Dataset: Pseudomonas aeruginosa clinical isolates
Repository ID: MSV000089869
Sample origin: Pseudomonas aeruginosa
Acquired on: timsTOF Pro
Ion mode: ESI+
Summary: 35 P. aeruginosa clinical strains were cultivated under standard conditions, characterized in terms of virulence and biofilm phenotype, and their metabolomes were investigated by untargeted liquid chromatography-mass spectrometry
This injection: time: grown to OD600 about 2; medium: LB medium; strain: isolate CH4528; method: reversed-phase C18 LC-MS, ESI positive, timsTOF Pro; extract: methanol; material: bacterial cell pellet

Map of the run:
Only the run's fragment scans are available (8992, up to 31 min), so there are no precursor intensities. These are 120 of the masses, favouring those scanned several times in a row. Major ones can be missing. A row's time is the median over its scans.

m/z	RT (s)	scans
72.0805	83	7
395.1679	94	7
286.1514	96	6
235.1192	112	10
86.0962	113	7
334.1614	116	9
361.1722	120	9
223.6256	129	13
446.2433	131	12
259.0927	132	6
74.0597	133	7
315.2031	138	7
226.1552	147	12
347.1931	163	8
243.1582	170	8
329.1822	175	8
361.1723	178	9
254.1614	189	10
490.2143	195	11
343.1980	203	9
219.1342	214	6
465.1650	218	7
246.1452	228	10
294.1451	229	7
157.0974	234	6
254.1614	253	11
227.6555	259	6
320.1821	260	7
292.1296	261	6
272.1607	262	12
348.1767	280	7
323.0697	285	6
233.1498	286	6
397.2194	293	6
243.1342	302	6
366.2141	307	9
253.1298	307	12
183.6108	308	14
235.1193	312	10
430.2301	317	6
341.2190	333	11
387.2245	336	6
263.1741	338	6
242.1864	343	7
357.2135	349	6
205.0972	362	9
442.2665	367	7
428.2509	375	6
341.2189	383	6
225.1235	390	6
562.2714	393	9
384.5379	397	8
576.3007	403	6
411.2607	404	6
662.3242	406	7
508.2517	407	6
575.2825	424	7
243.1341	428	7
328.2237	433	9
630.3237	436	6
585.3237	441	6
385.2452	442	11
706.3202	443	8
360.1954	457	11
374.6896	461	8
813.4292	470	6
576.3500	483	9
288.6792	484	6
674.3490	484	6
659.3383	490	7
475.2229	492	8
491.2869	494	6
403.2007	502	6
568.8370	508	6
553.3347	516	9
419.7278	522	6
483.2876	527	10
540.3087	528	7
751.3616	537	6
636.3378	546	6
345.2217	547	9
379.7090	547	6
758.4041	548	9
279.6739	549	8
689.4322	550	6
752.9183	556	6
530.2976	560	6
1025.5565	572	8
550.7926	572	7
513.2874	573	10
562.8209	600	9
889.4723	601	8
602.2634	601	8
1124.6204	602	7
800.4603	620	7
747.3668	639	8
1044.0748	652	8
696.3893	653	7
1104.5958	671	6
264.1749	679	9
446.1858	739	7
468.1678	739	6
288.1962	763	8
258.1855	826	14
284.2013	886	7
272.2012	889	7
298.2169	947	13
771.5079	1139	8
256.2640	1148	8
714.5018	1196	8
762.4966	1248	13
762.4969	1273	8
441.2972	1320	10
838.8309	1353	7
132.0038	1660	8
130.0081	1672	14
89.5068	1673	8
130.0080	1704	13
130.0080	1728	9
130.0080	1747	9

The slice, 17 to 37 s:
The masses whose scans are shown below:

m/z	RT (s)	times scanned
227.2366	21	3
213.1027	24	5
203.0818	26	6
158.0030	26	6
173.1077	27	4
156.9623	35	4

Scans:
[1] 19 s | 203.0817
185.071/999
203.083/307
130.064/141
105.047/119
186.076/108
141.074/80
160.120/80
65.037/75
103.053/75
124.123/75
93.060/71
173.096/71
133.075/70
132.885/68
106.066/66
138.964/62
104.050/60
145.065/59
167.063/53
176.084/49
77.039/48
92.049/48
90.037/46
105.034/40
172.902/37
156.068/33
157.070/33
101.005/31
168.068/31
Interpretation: Tentatively Vasicinone, O=c1c2ccccc2nc2n1CCC2O (C11H10N2O2, [M+H]+). Estimated probability 0.58.
Assigned peaks: 77.039 C6H5+ (C5H6N2O2 lost) | 92.049 C6H6N+ (C5H5NO2 lost) | 104.050 C7H6N+ (C4H5NO2 lost) | 105.034 C7H5O+ (C4H6N2O lost) | 106.066 C7H8N+ (C4H3NO2 lost) | 133.075 C8H9N2+ (C3H2O2 lost) | 145.065 C10H9O+ (CH2N2O lost) | 185.071 C11H9N2O+ (H2O lost) | 203.083 C11H11N2O2+ precursor
Possible structures for C11H10N2O2 [M+H]+ (probability): Vasicinone, O=c1c2ccccc2nc2n1CCC2O, p=0.58 | not listed, p=0.42

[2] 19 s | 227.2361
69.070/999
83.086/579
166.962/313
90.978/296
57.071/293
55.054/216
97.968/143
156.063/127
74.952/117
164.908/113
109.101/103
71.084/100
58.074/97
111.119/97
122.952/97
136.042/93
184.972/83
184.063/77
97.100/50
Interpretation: Composition C15H31O+; not identified further. This scan alone may not settle the call. Estimated probability 0.95.
Assigned peaks: 55.054 C4H7+ (C11H24O lost) | 57.071 C4H9+ (C11H22O lost) | 69.070 C5H9+ (C10H22O lost) | 83.086 C6H11+ (C9H20O lost) | 109.101 C8H13+

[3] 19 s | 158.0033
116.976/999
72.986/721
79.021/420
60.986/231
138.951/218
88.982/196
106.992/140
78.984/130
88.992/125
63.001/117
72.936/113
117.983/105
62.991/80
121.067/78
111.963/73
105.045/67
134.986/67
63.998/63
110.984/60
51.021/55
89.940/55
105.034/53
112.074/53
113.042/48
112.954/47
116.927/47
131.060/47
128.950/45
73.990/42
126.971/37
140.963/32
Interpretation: Reads as inorganic or metal-containing ion. Estimated probability 0.80.

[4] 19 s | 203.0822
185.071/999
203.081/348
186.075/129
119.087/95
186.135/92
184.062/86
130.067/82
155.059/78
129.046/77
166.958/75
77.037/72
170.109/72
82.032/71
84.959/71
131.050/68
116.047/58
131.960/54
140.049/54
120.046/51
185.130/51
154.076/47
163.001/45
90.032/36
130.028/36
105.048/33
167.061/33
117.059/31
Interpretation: Tentatively Vasicinone, O=c1c2ccccc2nc2n1CCC2O (C11H10N2O2, [M+H]+). Estimated probability 0.58. Likely class: Diazanaphthalenes.
Assigned peaks: 185.071 C11H9N2O+ (H2O lost) | 203.081 C11H11N2O2+ precursor
Possible structures for C11H10N2O2 [M+H]+ (probability): Vasicinone, O=c1c2ccccc2nc2n1CCC2O, p=0.58 | not listed, p=0.42

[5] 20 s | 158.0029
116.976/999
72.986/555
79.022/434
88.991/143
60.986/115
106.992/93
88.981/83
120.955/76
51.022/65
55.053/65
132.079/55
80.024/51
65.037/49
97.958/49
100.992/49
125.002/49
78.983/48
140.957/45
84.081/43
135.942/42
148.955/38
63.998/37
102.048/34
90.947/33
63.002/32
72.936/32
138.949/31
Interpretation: Reads as inorganic or metal-containing ion. Estimated probability 0.80.

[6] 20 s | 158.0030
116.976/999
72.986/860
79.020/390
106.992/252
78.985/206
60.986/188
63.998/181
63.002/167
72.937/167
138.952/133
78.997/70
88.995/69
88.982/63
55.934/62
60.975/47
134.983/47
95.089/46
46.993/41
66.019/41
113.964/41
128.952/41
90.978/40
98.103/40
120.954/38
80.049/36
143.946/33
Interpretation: Reads as inorganic or metal-containing ion. Estimated probability 0.80.

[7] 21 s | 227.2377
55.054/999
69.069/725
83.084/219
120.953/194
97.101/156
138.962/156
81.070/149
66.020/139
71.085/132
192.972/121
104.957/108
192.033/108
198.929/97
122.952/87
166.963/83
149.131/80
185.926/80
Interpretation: Ion C15H31O+, likely [M+H]+ of C15H30O; structure open. This scan alone may not settle the call. Estimated probability 0.75.
Assigned peaks: 55.054 C4H7+ (C11H24O lost) | 69.069 C5H9+ (C10H22O lost) | 71.085 C5H11+ (C10H20O lost) | 81.070 C6H9+ | 97.101 C7H13+ (C8H18O lost)

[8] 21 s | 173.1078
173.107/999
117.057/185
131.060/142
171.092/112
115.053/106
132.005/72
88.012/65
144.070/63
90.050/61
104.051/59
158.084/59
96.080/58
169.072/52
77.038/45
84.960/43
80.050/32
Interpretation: Composition C11H13N2+; not identified further.

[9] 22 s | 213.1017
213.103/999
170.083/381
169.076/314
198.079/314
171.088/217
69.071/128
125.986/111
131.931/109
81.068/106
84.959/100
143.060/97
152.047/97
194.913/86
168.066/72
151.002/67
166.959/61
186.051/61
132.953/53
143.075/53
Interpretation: Composition C13H13N2O+; not identified further. This scan alone may not settle the call.

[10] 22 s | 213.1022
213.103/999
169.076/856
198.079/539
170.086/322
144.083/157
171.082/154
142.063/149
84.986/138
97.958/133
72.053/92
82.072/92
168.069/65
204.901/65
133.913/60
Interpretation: Ion C13H13N2O+, likely [M+H]+ of C13H12N2O; structure open. This scan alone may not settle the call. Estimated probability 0.83.
Assigned peaks: 169.076 C11H9N2+ (C2H4O lost) | 198.079 C12H10N2O+• | 213.103 C13H13N2O+ precursor
Possible structures for C13H12N2O [M+H]+ (probability): Harmine, COc1ccc2c(c1)[nH]c1c(C)nccc12, p=0.31 | 6-Methoxyharman, COc1ccc2[nH]c3c(C)nccc3c2c1, p=0.09 | not listed, p=0.60

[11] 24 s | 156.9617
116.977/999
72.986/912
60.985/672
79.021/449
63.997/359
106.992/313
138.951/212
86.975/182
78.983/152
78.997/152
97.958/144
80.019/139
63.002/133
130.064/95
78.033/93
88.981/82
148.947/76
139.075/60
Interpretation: Precursor loses H2O to 138.951.

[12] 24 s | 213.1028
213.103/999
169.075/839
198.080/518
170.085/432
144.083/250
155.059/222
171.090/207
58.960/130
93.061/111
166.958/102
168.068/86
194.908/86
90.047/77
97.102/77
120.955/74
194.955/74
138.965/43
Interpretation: Composition C13H13N2O+; not identified further. This scan alone may not settle the call.

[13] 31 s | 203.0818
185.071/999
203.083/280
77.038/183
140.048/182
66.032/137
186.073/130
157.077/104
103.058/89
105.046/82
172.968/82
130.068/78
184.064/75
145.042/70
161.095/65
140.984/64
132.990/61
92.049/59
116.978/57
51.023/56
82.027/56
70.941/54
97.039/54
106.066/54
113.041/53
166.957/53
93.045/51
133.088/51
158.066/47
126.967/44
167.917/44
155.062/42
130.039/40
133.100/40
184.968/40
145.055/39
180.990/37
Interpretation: Tentatively Vasicinone, O=c1c2ccccc2nc2n1CCC2O (C11H10N2O2, [M+H]+). Estimated probability 0.58. Likely class: Diazanaphthalenes.
Assigned peaks: 51.023 C4H3+ (C7H8N2O2 lost) | 77.038 C6H5+ (C5H6N2O2 lost) | 92.049 C6H6N+ (C5H5NO2 lost) | 93.045 C5H5N2+ (C6H6O2 lost) | 97.039 C4H5N2O+ (C7H6O lost) | 105.046 C6H5N2+ (C5H6O2 lost) | 106.066 C7H8N+ (C4H3NO2 lost) | 157.077 C10H9N2+ (CH2O2 lost) | 185.071 C11H9N2O+ (H2O lost) | 203.083 C11H11N2O2+ precursor
Possible structures for C11H10N2O2 [M+H]+ (probability): Vasicinone, O=c1c2ccccc2nc2n1CCC2O, p=0.58 | not listed, p=0.42

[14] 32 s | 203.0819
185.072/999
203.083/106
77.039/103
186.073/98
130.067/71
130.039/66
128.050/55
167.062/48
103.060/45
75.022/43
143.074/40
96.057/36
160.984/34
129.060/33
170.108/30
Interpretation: [M+H]+ of C11H10N2O2, probably Vasicinone, O=c1c2ccccc2nc2n1CCC2O. This scan alone may not settle the call. Estimated probability 0.83.
Assigned peaks: 77.039 C6H5+ phenyl | 128.050 C9H6N+ (C2H5NO2 lost) | 185.072 C11H9N2O+ (H2O lost) | 203.083 C11H11N2O2+ precursor
Possible structures for C11H10N2O2 [M+H]+ (probability): Vasicinone, O=c1c2ccccc2nc2n1CCC2O, p=0.83 | not listed, p=0.17

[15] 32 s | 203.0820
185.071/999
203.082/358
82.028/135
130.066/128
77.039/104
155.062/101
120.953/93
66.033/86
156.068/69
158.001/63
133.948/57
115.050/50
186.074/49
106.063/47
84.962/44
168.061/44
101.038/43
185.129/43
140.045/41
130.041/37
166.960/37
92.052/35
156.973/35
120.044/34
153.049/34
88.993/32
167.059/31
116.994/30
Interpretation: Tentatively Vasicinone, O=c1c2ccccc2nc2n1CCC2O (C11H10N2O2, [M+H]+). Estimated probability 0.58.
Assigned peaks: 77.039 C6H5+ (C5H6N2O2 lost) | 82.028 C4H4NO+ (C7H7NO lost) | 101.038 C8H5+ (C3H6N2O2 lost) | 115.050 C4H7N2O2+ (C7H4 lost) | 185.071 C11H9N2O+ (H2O lost) | 203.082 C11H11N2O2+ precursor
Possible structures for C11H10N2O2 [M+H]+ (probability): Vasicinone, O=c1c2ccccc2nc2n1CCC2O, p=0.58 | not listed, p=0.42

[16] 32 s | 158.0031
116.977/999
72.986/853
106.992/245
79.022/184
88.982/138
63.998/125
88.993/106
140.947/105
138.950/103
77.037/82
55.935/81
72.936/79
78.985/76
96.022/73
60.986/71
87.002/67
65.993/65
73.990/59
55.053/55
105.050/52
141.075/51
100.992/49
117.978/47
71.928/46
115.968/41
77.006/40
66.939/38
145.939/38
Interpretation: Reads as inorganic or metal-containing ion. Estimated probability 0.80.

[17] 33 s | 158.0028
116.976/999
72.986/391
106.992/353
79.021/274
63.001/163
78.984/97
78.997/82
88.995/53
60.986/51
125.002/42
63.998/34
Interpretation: Reads as inorganic or metal-containing ion. Estimated probability 0.80.

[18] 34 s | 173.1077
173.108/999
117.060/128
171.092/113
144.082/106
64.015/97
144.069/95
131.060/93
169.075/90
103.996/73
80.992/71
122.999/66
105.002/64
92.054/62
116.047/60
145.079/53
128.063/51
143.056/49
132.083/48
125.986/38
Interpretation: Tentative composition C11H13N2+.

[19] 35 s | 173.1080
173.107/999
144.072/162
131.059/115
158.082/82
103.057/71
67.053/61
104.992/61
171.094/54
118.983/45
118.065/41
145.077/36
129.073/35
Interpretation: Tentative composition C11H13N2+. This scan alone may not settle the call.

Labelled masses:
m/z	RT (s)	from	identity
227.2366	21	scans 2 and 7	probably C15H30O [M+H]+
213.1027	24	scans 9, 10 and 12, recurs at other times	probably C13H12N2O [M+H]+ (perhaps background, or a peak's tail)
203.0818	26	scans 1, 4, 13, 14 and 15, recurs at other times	likely Vasicinone, C11H10N2O2 [M+H]+ (perhaps background, or a peak's tail)
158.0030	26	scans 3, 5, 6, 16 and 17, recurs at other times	probably an inorganic or metal-containing ion (perhaps background, or a peak's tail)
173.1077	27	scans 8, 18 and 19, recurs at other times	probably C11H13N2+ (perhaps background, or a peak's tail)
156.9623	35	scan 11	unassigned